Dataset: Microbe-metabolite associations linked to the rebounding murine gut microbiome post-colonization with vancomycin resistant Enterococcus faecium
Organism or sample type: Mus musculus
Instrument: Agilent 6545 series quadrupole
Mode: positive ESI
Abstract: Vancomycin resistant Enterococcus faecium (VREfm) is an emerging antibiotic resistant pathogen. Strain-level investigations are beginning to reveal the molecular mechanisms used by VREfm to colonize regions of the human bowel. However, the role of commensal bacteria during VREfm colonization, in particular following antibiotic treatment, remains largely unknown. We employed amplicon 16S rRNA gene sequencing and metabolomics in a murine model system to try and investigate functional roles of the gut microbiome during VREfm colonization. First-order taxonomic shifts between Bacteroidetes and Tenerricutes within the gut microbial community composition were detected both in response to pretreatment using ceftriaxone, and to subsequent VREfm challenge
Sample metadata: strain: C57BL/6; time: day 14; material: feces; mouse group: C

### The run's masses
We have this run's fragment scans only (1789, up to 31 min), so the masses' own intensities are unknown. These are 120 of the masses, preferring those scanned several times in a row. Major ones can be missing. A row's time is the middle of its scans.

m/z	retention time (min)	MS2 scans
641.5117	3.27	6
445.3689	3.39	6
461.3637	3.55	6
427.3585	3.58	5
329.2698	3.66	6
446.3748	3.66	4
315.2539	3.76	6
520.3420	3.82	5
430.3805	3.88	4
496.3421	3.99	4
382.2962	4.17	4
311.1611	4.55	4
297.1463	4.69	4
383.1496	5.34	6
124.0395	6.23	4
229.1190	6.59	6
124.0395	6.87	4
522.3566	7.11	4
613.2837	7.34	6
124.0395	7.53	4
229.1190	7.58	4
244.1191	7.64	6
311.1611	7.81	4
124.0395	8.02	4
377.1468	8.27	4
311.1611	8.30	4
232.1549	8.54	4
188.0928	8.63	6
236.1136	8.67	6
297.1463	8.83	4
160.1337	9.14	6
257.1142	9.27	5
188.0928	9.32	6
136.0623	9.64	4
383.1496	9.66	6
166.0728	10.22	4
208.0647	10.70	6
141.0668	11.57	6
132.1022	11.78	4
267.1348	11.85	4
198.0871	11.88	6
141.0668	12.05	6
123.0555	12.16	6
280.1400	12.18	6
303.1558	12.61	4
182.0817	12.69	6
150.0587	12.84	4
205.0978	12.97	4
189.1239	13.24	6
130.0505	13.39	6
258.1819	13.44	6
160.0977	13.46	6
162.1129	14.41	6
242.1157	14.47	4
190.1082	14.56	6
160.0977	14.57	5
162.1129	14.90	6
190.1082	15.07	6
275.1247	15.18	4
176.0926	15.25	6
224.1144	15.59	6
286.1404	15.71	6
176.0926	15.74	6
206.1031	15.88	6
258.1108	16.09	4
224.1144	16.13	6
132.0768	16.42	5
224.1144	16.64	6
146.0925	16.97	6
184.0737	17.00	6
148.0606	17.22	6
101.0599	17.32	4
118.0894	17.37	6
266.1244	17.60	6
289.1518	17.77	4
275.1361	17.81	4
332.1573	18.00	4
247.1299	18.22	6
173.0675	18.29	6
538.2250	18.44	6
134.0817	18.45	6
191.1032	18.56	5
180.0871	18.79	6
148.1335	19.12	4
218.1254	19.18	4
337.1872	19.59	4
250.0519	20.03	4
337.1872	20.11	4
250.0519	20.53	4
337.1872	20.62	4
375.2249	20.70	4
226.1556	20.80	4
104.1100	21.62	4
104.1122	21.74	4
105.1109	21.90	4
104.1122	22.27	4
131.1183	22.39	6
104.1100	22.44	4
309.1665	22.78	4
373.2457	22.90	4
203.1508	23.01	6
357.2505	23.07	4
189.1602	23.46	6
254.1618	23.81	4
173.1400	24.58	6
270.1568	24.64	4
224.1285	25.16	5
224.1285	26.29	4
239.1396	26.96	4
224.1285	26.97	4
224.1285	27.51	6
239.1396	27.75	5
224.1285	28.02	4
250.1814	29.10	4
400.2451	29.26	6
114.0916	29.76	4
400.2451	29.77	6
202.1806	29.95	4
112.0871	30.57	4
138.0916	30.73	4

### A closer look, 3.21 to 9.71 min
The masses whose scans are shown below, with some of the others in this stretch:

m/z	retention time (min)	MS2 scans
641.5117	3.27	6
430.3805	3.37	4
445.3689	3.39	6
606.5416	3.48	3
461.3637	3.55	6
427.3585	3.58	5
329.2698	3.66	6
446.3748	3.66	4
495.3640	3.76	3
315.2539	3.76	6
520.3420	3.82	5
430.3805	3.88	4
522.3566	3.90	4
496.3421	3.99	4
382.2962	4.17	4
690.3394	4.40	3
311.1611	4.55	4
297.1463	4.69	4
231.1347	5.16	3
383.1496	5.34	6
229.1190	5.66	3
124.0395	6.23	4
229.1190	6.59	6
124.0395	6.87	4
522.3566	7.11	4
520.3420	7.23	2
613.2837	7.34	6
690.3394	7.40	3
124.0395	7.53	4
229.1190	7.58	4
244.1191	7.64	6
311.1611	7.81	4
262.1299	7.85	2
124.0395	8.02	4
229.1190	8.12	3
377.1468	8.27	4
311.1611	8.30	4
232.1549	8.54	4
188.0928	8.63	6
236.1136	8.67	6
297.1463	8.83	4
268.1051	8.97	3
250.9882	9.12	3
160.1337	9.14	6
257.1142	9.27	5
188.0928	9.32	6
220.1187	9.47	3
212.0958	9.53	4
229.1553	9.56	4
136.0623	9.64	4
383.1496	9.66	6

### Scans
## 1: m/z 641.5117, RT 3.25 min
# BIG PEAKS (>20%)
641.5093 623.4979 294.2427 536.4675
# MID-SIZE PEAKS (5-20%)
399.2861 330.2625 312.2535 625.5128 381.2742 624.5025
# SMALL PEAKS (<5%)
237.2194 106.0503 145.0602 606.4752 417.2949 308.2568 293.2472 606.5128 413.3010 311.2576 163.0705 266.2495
The ion is C36H69N2O7+.
Peak formulas, by exact mass:
- 106.0503: C3H8NO3+
- 145.0602: C5H9N2O3+
- 294.2427: C18H32NO2+
- 312.2535: C18H34NO3+
- 330.2625: C18H36NO4+
- 381.2742: C21H37N2O4+
- 536.4675: C33H62NO4+
- 623.4979: C36H67N2O6+ loss of H2O
- 641.5093: precursor

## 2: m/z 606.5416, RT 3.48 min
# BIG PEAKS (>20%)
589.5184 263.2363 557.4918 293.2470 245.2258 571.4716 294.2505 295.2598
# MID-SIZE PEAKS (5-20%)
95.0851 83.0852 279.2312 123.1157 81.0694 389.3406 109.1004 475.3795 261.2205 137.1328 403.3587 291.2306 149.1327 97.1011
Low-mass fragments fit 149.1327 C11H17+, 97.1011 C7H13+, 95.0851 C7H11+, 83.0852 C6H11+, 81.0694 C6H9+. No formula scored well. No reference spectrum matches.

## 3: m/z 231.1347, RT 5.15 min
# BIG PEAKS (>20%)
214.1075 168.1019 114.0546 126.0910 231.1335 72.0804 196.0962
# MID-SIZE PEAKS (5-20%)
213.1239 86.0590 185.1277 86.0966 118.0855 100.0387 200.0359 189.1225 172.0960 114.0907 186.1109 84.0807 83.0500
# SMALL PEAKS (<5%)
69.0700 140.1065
Likely formula C10H18N2O4 ([M+H]+, ion C10H19N2O4+).
Peak formulas, by exact mass:
- 69.0700: C5H9+
- 72.0804: C4H10N+
- 84.0807: C5H10N+
- 86.0590: C4H8NO+
- 86.0966: C5H12N+
- 100.0387: C4H6NO2+
- 114.0546: C5H8NO2+
- 114.0907: C6H12NO+
- 118.0855: C5H12NO2+
- 126.0910: C7H12NO+
- 140.1065: C8H14NO+ loss of C2H5NO3
- 168.1019: C9H14NO2+ loss of CH5NO2
- 172.0960: C8H14NO3+ loss of C2H5NO
- 185.1277: C9H17N2O2+ loss of CH2O2
- 189.1225: C8H17N2O3+ loss of C2H2O
- 196.0962: C10H14NO3+ loss of H2O + NH3
- 213.1239: C10H17N2O3+ loss of H2O
- 214.1075: C10H16NO4+ loss of NH3
- 231.1335: precursor
Structure candidates for C10H18N2O4 [M+H]+, most likely first:
- CC(C)C(NC(=O)CCCC(N)=O)C(=O)O (in silico): 15%
- CC(C)CC(NC(=O)CCC(N)=O)C(=O)O (in silico): 3%
- CCC(C)C(NC(=O)CCC(N)=O)C(=O)O (in silico): 3%
- other: 79%

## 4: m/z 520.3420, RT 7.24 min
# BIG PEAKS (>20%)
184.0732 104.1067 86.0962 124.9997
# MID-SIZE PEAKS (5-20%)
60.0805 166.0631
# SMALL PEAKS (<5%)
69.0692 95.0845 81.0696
Lipid: LPC 18:2 (C26H50NO7P, [M+H]+).
Peak formulas, by exact mass:
- 60.0805: C3H10N+
- 86.0962: C5H12N+
- 104.1067: C5H14NO+
- 124.9997: C2H6O4P+
- 166.0631: C5H13NO3P+
- 184.0732: C5H15NO4P+

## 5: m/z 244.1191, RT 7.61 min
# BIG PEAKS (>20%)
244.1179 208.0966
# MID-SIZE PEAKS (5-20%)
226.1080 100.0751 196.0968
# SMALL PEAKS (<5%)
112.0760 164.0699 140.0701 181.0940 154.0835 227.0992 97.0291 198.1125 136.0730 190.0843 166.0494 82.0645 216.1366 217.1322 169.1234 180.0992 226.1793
The ion is C11H18NO5+. Likely class: Organooxygen compounds.
Peak formulas, by exact mass:
- 100.0751: C5H10NO+
- 112.0760: C6H10NO+
- 140.0701: C7H10NO2+
- 164.0699: C9H10NO2+
- 196.0968: C10H14NO3+ loss of CH4O2
- 208.0966: C11H14NO3+ loss of 2 H2O
- 244.1179: precursor
Structure candidates for C11H19NO6 [M+H-H2O]+, most likely first:
- O=C1CCCCN1CC1(O)OC(CO)C(O)C1O (in silico): 9%
- O=C1CCCCN1CC1(O)OCC(O)C(O)C1O (in silico): 4%
- other: 87%

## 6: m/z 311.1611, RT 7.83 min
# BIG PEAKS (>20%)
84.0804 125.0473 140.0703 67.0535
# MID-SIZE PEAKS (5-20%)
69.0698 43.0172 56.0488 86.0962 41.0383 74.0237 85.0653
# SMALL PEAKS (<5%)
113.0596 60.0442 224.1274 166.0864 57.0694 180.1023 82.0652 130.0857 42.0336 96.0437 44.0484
Likely formula C15H22N2O5 ([M+H]+, ion C15H23N2O5+).
Peak formulas, by exact mass:
- 41.0383: C3H5+
- 43.0172: C2H3O+
- 56.0488: C3H6N+
- 67.0535: C5H7+
- 69.0698: C5H9+
- 74.0237: C2H4NO2+
- 84.0804: C5H10N+
- 85.0653: C5H9O+
- 86.0962: C5H12N+
- 113.0596: C6H9O2+
- 125.0473: C6H7NO2+•
- 140.0703: C7H10NO2+
Structure candidates for C15H22N2O5 [M+H]+, most likely first:
- COc1c(C)n(CCCCC(NC(C)=O)C(=O)O)ccc1=O (in silico): 10%
- COc1cn(CCCCC(NC(C)=O)C(=O)O)c(C)cc1=O (in silico): 3%
- other: 87%

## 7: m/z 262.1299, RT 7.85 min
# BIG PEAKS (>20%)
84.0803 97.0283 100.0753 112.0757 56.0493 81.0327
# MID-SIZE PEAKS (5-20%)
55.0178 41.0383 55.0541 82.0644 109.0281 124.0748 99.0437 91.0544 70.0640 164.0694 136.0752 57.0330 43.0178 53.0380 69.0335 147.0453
Likely formula C11H19NO6 ([M+H]+, ion C11H20NO6+).
Peak formulas, by exact mass:
- 41.0383: C3H5+
- 43.0178: C2H3O+
- 53.0380: C4H5+
- 55.0178: C3H3O+
- 55.0541: C4H7+
- 56.0493: C3H6N+
- 57.0330: C3H5O+
- 69.0335: C4H5O+
- 70.0640: C4H8N+
- 81.0327: C5H5O+
- 82.0644: C5H8N+
- 84.0803: C5H10N+
- 91.0544: C7H7+
- 97.0283: C5H5O2+
- 99.0437: C5H7O2+
- 100.0753: C5H10NO+
- 109.0281: C6H5O2+
- 112.0757: C6H10NO+
- 124.0748: C7H10NO+
- 136.0752: C8H10NO+
- 164.0694: C9H10NO2+
Structure candidates for C11H19NO6 [M+H]+, most likely first:
- O=C1CCCCN1CC1(O)OC(CO)C(O)C1O (in silico): 11%
- CC1CCC(=O)N1CC1(O)OCC(O)C(O)C1O: 5%
- O=C1CCCCN1CC1(O)OCC(O)C(O)C1O (in silico): 4%
- other: 80%

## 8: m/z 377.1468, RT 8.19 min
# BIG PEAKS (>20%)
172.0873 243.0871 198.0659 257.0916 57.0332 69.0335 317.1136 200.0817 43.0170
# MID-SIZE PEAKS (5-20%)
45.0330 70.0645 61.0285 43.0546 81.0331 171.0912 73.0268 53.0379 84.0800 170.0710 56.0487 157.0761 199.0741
Tentatively Riboflavin, Cc1cc2nc3c(=O)[nH]c(=O)nc-3n(CC(O)C(O)C(O)CO)c2cc1C (C17H20N4O6, [M+H]+).
Peak formulas, by exact mass:
- 43.0170: C2H3O+
- 43.0546: C3H7+
- 45.0330: C2H5O+
- 53.0379: C4H5+
- 56.0487: C3H6N+
- 57.0332: C3H5O+
- 61.0285: C2H5O2+
- 69.0335: C4H5O+
- 70.0645: C4H8N+
- 81.0331: C5H5O+
- 84.0800: C5H10N+
- 157.0761: C10H9N2+
- 170.0710: C10H8N3+
- 171.0912: C11H11N2+
- 172.0873: C10H10N3+
- 198.0659: C11H8N3O+
- 199.0741: C13H11O2+
- 200.0817: C11H10N3O+
- 243.0871: C12H11N4O2+
- 257.0916: C14H13N2O3+
Structure candidates for C17H20N4O6 [M+H]+, most likely first:
- Riboflavin, Cc1cc2nc3c(=O)[nH]c(=O)nc-3n(CC(O)C(O)C(O)CO)c2cc1C: 66%
- Cc1cc2nc(-c3nnco3)c(=O)n(CC(O)C(O)C(O)CO)c2cc1C: 12%
- Cc1cc2nc3[nH]c(=O)n(CC(O)C(O)C(O)CO)c(=O)c3nc2cc1C: 6%
- other: 16%

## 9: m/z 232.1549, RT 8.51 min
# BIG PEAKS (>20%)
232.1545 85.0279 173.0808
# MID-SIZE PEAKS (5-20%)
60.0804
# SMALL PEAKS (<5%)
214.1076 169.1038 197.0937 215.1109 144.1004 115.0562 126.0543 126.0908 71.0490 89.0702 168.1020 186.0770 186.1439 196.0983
Level 3: CAR 4:0 | C11H21NO4 | [M+H]+. The spectrum gives chain length, not branching or attachment site.
Peak formulas, by exact mass:
- 60.0804: C3H10N+
- 85.0279: C4H5O2+
- 126.0543: C6H8NO2+
- 173.0808: C8H13O4+ loss of C3H9N
- 232.1545: precursor

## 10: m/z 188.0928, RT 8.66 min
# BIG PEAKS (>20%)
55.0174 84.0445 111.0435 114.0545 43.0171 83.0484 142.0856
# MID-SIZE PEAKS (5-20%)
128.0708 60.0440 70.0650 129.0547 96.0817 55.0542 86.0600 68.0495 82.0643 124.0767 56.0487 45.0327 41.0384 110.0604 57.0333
The ion is C8H14NO4+.
Peak formulas, by exact mass:
- 41.0384: C3H5+
- 43.0171: C2H3O+
- 45.0327: C2H5O+
- 55.0174: C3H3O+
- 55.0542: C4H7+
- 56.0487: C3H6N+
- 57.0333: C3H5O+
- 60.0440: C2H6NO+
- 68.0495: C4H6N+
- 70.0650: C4H8N+
- 82.0643: C5H8N+
- 83.0484: C5H7O+
- 84.0445: C4H6NO+
- 86.0600: C4H8NO+
- 110.0604: C6H8NO+ loss of C2H6O3
- 111.0435: C6H7O2+ loss of C2H7NO2
- 114.0545: C5H8NO2+ loss of C3H6O2
- 128.0708: C6H10NO2+ loss of C2H4O2
- 129.0547: C6H9O3+ loss of C2H5NO
- 142.0856: C7H12NO2+ loss of CH2O2

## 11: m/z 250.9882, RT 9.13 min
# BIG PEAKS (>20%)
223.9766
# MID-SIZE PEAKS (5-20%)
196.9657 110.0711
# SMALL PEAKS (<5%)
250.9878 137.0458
Mass differences fit HCN to 223.9766. No formula scored well. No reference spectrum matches.

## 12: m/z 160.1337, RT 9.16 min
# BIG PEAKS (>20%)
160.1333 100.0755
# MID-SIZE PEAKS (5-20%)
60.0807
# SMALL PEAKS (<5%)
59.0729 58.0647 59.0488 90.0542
The ion is C8H18NO2+.
Peak formulas, by exact mass:
- 58.0647: C3H8N+
- 59.0488: C3H7O+
- 60.0807: C3H10N+
- 100.0755: C5H10NO+ loss of C3H8O
- 160.1333: precursor

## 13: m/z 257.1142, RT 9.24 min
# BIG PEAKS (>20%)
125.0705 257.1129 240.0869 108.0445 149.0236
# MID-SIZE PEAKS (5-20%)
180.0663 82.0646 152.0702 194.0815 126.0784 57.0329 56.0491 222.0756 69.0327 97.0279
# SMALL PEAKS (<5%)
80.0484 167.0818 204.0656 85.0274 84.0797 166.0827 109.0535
Tentatively 1-(beta-Ribofuranosyl)-1,4-dihydronicotinamide, NC(=O)C1=CN(C2OC(CO)C(O)C2O)C=CC1 (C11H16N2O5, [M+H]+).
Peak formulas, by exact mass:
- 56.0491: C3H6N+
- 57.0329: C3H5O+
- 69.0327: C4H5O+
- 80.0484: C5H6N+
- 82.0646: C5H8N+
- 97.0279: C5H5O2+
- 108.0445: C6H6NO+
- 125.0705: C6H9N2O+
- 149.0236: C8H5O3+
- 152.0702: C8H10NO2+
- 167.0818: C8H11N2O2+ loss of C3H6O3
- 194.0815: C10H12NO3+ loss of CH5NO2
- 222.0756: C11H12NO4+ loss of H2O + NH3
- 240.0869: C11H14NO5+ loss of NH3
- 257.1129: precursor
Structure candidates for C11H16N2O5 [M+H]+, most likely first:
- 1-(beta-Ribofuranosyl)-1,4-dihydronicotinamide, NC(=O)C1=CN(C2OC(CO)C(O)C2O)C=CC1: 56%
- NC(=O)C1=CN(C2(O)COC(CO)C2O)C=CC1: 3%
- other: 41%

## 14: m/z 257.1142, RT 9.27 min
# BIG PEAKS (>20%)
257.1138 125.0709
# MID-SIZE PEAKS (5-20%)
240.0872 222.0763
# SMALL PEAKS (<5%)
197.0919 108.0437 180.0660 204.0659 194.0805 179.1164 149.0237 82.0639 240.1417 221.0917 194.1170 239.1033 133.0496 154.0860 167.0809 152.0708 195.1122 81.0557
Tentatively 1-(beta-Ribofuranosyl)-1,4-dihydronicotinamide, NC(=O)C1=CN(C2OC(CO)C(O)C2O)C=CC1 (C11H16N2O5, [M+H]+).
Peak formulas, by exact mass:
- 108.0437: C6H6NO+
- 125.0709: C6H9N2O+
- 149.0237: C8H5O3+
- 180.0660: C9H10NO3+ loss of C2H7NO2
- 194.0805: C10H12NO3+ loss of CH5NO2
- 197.0919: C9H13N2O3+ loss of C2H4O2
- 204.0659: C11H10NO3+ loss of 2 H2O + NH3
- 222.0763: C11H12NO4+ loss of H2O + NH3
- 240.0872: C11H14NO5+ loss of NH3
- 257.1138: precursor
Structure candidates for C11H16N2O5 [M+H]+, most likely first:
- 1-(beta-Ribofuranosyl)-1,4-dihydronicotinamide, NC(=O)C1=CN(C2OC(CO)C(O)C2O)C=CC1: 54%
- NC(=O)C1=CN(C2(O)COC(CO)C2O)C=CC1: 3%
- other: 43%

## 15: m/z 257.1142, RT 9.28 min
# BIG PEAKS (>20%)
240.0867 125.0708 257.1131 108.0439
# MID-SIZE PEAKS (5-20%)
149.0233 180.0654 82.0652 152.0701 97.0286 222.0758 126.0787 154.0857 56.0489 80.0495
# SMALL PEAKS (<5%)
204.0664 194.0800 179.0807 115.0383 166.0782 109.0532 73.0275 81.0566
Tentatively 1-(beta-Ribofuranosyl)-1,4-dihydronicotinamide, NC(=O)C1=CN(C2OC(CO)C(O)C2O)C=CC1 (C11H16N2O5, [M+H]+).
Peak formulas, by exact mass:
- 56.0489: C3H6N+
- 80.0495: C5H6N+
- 82.0652: C5H8N+
- 97.0286: C5H5O2+
- 108.0439: C6H6NO+
- 115.0383: C5H7O3+
- 125.0708: C6H9N2O+
- 149.0233: C8H5O3+
- 152.0701: C8H10NO2+
- 154.0857: C8H12NO2+
- 179.0807: C9H11N2O2+ loss of C2H6O3
- 180.0654: C9H10NO3+ loss of C2H7NO2
- 194.0800: C10H12NO3+ loss of CH5NO2
- 222.0758: C11H12NO4+ loss of H2O + NH3
- 240.0867: C11H14NO5+ loss of NH3
- 257.1131: precursor
Structure candidates for C11H16N2O5 [M+H]+, most likely first:
- 1-(beta-Ribofuranosyl)-1,4-dihydronicotinamide, NC(=O)C1=CN(C2OC(CO)C(O)C2O)C=CC1: 56%
- NC(=O)C1=CN(C2(O)COC(CO)C2O)C=CC1: 3%
- other: 41%

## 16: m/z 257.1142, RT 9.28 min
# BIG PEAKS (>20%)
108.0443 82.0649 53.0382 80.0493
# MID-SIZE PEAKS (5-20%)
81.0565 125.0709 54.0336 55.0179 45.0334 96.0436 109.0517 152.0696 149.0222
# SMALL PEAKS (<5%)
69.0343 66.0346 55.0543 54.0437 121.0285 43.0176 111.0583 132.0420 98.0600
The ion is C11H17N2O5+.
Peak formulas, by exact mass:
- 45.0334: C2H5O+
- 53.0382: C4H5+
- 54.0336: C3H4N+
- 55.0179: C3H3O+
- 55.0543: C4H7+
- 66.0346: C4H4N+
- 69.0343: C4H5O+
- 80.0493: C5H6N+
- 82.0649: C5H8N+
- 96.0436: C5H6NO+
- 108.0443: C6H6NO+
- 125.0709: C6H9N2O+
- 149.0222: C8H5O3+
- 152.0696: C8H10NO2+
Structure candidates for C11H16N2O5 [M+H]+, most likely first:
- 1-(beta-Ribofuranosyl)-1,4-dihydronicotinamide, NC(=O)C1=CN(C2OC(CO)C(O)C2O)C=CC1: 48%
- other: 52%

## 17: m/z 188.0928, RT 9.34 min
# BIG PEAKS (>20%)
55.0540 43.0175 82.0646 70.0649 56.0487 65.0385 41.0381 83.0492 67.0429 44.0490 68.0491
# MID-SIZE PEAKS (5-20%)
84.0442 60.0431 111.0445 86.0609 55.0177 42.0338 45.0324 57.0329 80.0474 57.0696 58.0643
The ion is C8H14NO4+.
Peak formulas, by exact mass:
- 41.0381: C3H5+
- 42.0338: C2H4N+
- 43.0175: C2H3O+
- 44.0490: C2H6N+
- 45.0324: C2H5O+
- 55.0177: C3H3O+
- 55.0540: C4H7+
- 56.0487: C3H6N+
- 57.0329: C3H5O+
- 57.0696: C4H9+
- 58.0643: C3H8N+
- 65.0385: C5H5+
- 68.0491: C4H6N+
- 70.0649: C4H8N+
- 82.0646: C5H8N+
- 83.0492: C5H7O+
- 84.0442: C4H6NO+
- 111.0445: C6H7O2+ loss of C2H7NO2

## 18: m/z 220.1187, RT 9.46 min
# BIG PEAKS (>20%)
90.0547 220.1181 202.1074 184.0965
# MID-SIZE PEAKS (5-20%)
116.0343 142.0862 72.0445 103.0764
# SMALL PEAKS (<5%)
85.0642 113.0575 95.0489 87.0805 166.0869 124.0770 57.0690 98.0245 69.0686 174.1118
Neutral formula C9H17NO5 ([M+H]+); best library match pantothenic acid, SMILES CC(C)(CO)C(O)C(=O)NCCC(=O)O.
Peak formulas, by exact mass:
- 57.0690: C4H9+
- 72.0445: C3H6NO+
- 85.0642: C5H9O+
- 87.0805: C5H11O+
- 90.0547: C3H8NO2+
- 95.0489: C6H7O+
- 116.0343: C4H6NO3+
- 142.0862: C7H12NO2+ loss of C2H6O3
- 166.0869: C9H12NO2+ loss of 3 H2O
- 174.1118: C8H16NO3+ loss of CH2O2
- 184.0965: C9H14NO3+ loss of 2 H2O
- 202.1074: C9H16NO4+ loss of H2O
- 220.1181: precursor

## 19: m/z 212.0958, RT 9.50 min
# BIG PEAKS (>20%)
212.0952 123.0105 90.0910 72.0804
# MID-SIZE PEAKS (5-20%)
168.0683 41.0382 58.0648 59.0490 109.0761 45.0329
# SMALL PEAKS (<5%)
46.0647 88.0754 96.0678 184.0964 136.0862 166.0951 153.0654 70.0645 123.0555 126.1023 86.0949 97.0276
The ion is C7H18NO4S+. Likely class: Organic sulfonic acids and derivatives.
Peak formulas, by exact mass:
- 41.0382: C3H5+
- 45.0329: C2H5O+
- 46.0647: C2H8N+
- 58.0648: C3H8N+
- 59.0490: C3H7O+
- 72.0804: C4H10N+
- 88.0754: C4H10NO+
- 90.0910: C4H12NO+
- 123.0105: C3H7O3S+ loss of C4H11NO
- 168.0683: C5H14NO3S+ loss of C2H4O
- 212.0952: precursor

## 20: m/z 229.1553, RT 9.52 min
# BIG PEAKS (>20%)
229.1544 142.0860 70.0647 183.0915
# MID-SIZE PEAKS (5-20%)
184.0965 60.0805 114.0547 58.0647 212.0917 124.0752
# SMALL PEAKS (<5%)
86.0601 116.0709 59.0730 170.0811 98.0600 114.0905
Likely Tmap, CC(C(=O)N1CCCC1C(=O)[O-])[N+](C)(C)C (C11H21N2O3, [M]+).
Peak formulas, by exact mass:
- 58.0647: C3H8N+
- 60.0805: C3H10N+ protonated trimethylamine
- 70.0647: C4H8N+ pyrrolinium (proline/pyrrolidine immonium)
- 86.0601: C4H8NO+
- 114.0547: C5H8NO2+
- 116.0709: C5H10NO2+
- 124.0752: C7H10NO+
- 142.0860: C7H12NO2+ loss of C4H9NO
- 184.0965: C9H14NO3+ loss of C2H7N
- 229.1544: precursor
Structure candidates for C11H20N2O3 [M]+, most likely first:
- Tmap, CC(C(=O)N1CCCC1C(=O)[O-])[N+](C)(C)C: 77%
- other: 23%

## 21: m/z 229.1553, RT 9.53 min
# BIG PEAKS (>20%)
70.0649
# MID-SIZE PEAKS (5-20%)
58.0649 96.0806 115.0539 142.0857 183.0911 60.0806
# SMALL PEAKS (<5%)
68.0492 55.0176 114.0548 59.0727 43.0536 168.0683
The ion is C11H21N2O3+.
Peak formulas, by exact mass:
- 55.0176: C3H3O+
- 58.0649: C3H8N+
- 60.0806: C3H10N+
- 68.0492: C4H6N+
- 70.0649: C4H8N+
- 96.0806: C6H10N+
- 114.0548: C5H8NO2+
- 115.0539: C9H7+
- 142.0857: C7H12NO2+ loss of C4H9NO

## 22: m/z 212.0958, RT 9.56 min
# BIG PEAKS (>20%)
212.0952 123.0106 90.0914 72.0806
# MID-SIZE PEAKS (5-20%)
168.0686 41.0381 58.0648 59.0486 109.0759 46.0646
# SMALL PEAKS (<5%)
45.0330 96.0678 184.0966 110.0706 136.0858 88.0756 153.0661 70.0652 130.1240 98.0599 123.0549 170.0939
The ion is C7H18NO4S+.
Peak formulas, by exact mass:
- 41.0381: C3H5+
- 45.0330: C2H5O+
- 46.0646: C2H8N+
- 58.0648: C3H8N+
- 59.0486: C3H7O+
- 72.0806: C4H10N+
- 88.0756: C4H10NO+
- 90.0914: C4H12NO+
- 123.0106: C3H7O3S+ loss of C4H11NO
- 168.0686: C5H14NO3S+ loss of C2H4O
- 212.0952: precursor

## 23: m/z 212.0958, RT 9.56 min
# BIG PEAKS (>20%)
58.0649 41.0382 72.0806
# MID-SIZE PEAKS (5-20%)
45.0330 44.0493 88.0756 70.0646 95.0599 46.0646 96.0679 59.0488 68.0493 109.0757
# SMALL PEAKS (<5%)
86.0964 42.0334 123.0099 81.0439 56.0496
Likely C[N+](C)(CCO)CCCS(=O)(=O)[O-] (C7H18NO4S, [M]+).
Peak formulas, by exact mass:
- 41.0382: C3H5+
- 42.0334: C2H4N+
- 44.0493: C2H6N+
- 45.0330: C2H5O+
- 46.0646: C2H8N+
- 58.0649: C3H8N+ dimethyliminium
- 59.0488: C3H7O+
- 68.0493: C4H6N+
- 70.0646: C4H8N+
- 72.0806: C4H10N+
- 86.0964: C5H12N+
- 88.0756: C4H10NO+
Structure candidates for C7H17NO4S [M]+, most likely first:
- C[N+](C)(CCO)CCCS(=O)(=O)[O-]: 81%
- other: 19%

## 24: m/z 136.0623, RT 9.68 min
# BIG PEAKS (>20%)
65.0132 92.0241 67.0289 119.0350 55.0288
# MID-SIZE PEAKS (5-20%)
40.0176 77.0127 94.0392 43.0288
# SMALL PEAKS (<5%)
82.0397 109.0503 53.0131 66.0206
Neutral formula C5H5N5 ([M+H]+); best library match Adenine, SMILES Nc1ncnc2[nH]cnc12.
Peak formulas, by exact mass:
- 40.0176: C2H2N+ loss of C3H4N4
- 53.0131: C2HN2+ loss of C3H5N3
- 55.0288: C2H3N2+ loss of C3H3N3
- 65.0132: C3HN2+ loss of C2H5N3
- 67.0289: C3H3N2+ loss of C2H3N3
- 77.0127: C4HN2+ loss of CH5N3
- 82.0397: C3H4N3+ loss of C2H2N2
- 92.0241: C4H2N3+ loss of CH4N2
- 94.0392: C4H4N3+ loss of CH2N2
- 109.0503: C4H5N4+ loss of HCN
- 119.0350: C5H3N4+ loss of NH3

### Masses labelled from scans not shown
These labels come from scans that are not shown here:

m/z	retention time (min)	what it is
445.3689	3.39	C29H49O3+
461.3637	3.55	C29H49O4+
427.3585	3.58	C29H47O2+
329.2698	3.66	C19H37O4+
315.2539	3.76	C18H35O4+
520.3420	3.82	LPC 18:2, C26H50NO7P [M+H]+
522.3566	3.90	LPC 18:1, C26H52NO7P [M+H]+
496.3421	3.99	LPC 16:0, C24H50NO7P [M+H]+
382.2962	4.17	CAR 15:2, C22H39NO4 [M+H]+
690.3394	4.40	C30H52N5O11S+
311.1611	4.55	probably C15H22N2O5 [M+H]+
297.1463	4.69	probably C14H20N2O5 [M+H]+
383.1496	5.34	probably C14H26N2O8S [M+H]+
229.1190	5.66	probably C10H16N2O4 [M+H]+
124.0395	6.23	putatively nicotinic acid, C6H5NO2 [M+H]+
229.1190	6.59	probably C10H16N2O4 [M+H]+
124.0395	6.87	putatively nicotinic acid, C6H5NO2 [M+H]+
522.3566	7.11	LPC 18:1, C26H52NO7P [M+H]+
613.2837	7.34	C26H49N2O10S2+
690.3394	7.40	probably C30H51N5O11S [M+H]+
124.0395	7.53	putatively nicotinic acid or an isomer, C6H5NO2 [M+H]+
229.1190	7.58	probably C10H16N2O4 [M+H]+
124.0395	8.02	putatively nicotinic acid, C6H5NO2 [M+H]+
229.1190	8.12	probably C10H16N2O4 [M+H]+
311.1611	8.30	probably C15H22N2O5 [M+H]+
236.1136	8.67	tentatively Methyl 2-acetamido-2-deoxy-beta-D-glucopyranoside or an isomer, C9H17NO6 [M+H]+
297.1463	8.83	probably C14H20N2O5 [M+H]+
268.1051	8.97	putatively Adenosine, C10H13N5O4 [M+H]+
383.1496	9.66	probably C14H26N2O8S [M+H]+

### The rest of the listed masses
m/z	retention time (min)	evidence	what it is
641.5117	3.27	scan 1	C36H69N2O7+
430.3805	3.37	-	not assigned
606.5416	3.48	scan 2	not assigned
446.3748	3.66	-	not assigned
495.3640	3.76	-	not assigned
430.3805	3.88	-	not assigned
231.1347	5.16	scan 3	probably C10H18N2O4 [M+H]+
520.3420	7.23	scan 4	LPC 18:2, C26H50NO7P [M+H]+
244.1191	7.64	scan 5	C11H18NO5+
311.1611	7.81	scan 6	probably C15H22N2O5 [M+H]+
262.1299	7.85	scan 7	probably C11H19NO6 [M+H]+
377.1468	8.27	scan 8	tentatively Riboflavin, C17H20N4O6 [M+H]+
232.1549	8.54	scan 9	CAR 4:0, C11H21NO4 [M+H]+
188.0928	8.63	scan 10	C8H14NO4+
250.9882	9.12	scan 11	not assigned
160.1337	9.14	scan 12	C8H18NO2+
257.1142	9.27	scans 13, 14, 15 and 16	tentatively 1-(beta-Ribofuranosyl)-1,4-dihydronicotinamide, C11H16N2O5 [M+H]+
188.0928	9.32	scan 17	C8H14NO4+
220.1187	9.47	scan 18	putatively pantothenic acid, C9H17NO5 [M+H]+
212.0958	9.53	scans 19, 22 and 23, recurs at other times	likely C[N+](C)(CCO)CCCS(=O)(=O)[O-], C7H18NO4S [M]+, usually a lab contaminant (perhaps background, or a peak's tail)
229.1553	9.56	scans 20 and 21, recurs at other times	likely Tmap, C11H21N2O3 [M]+ (perhaps background, or a peak's tail)
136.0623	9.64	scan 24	putatively Adenine, C5H5N5 [M+H]+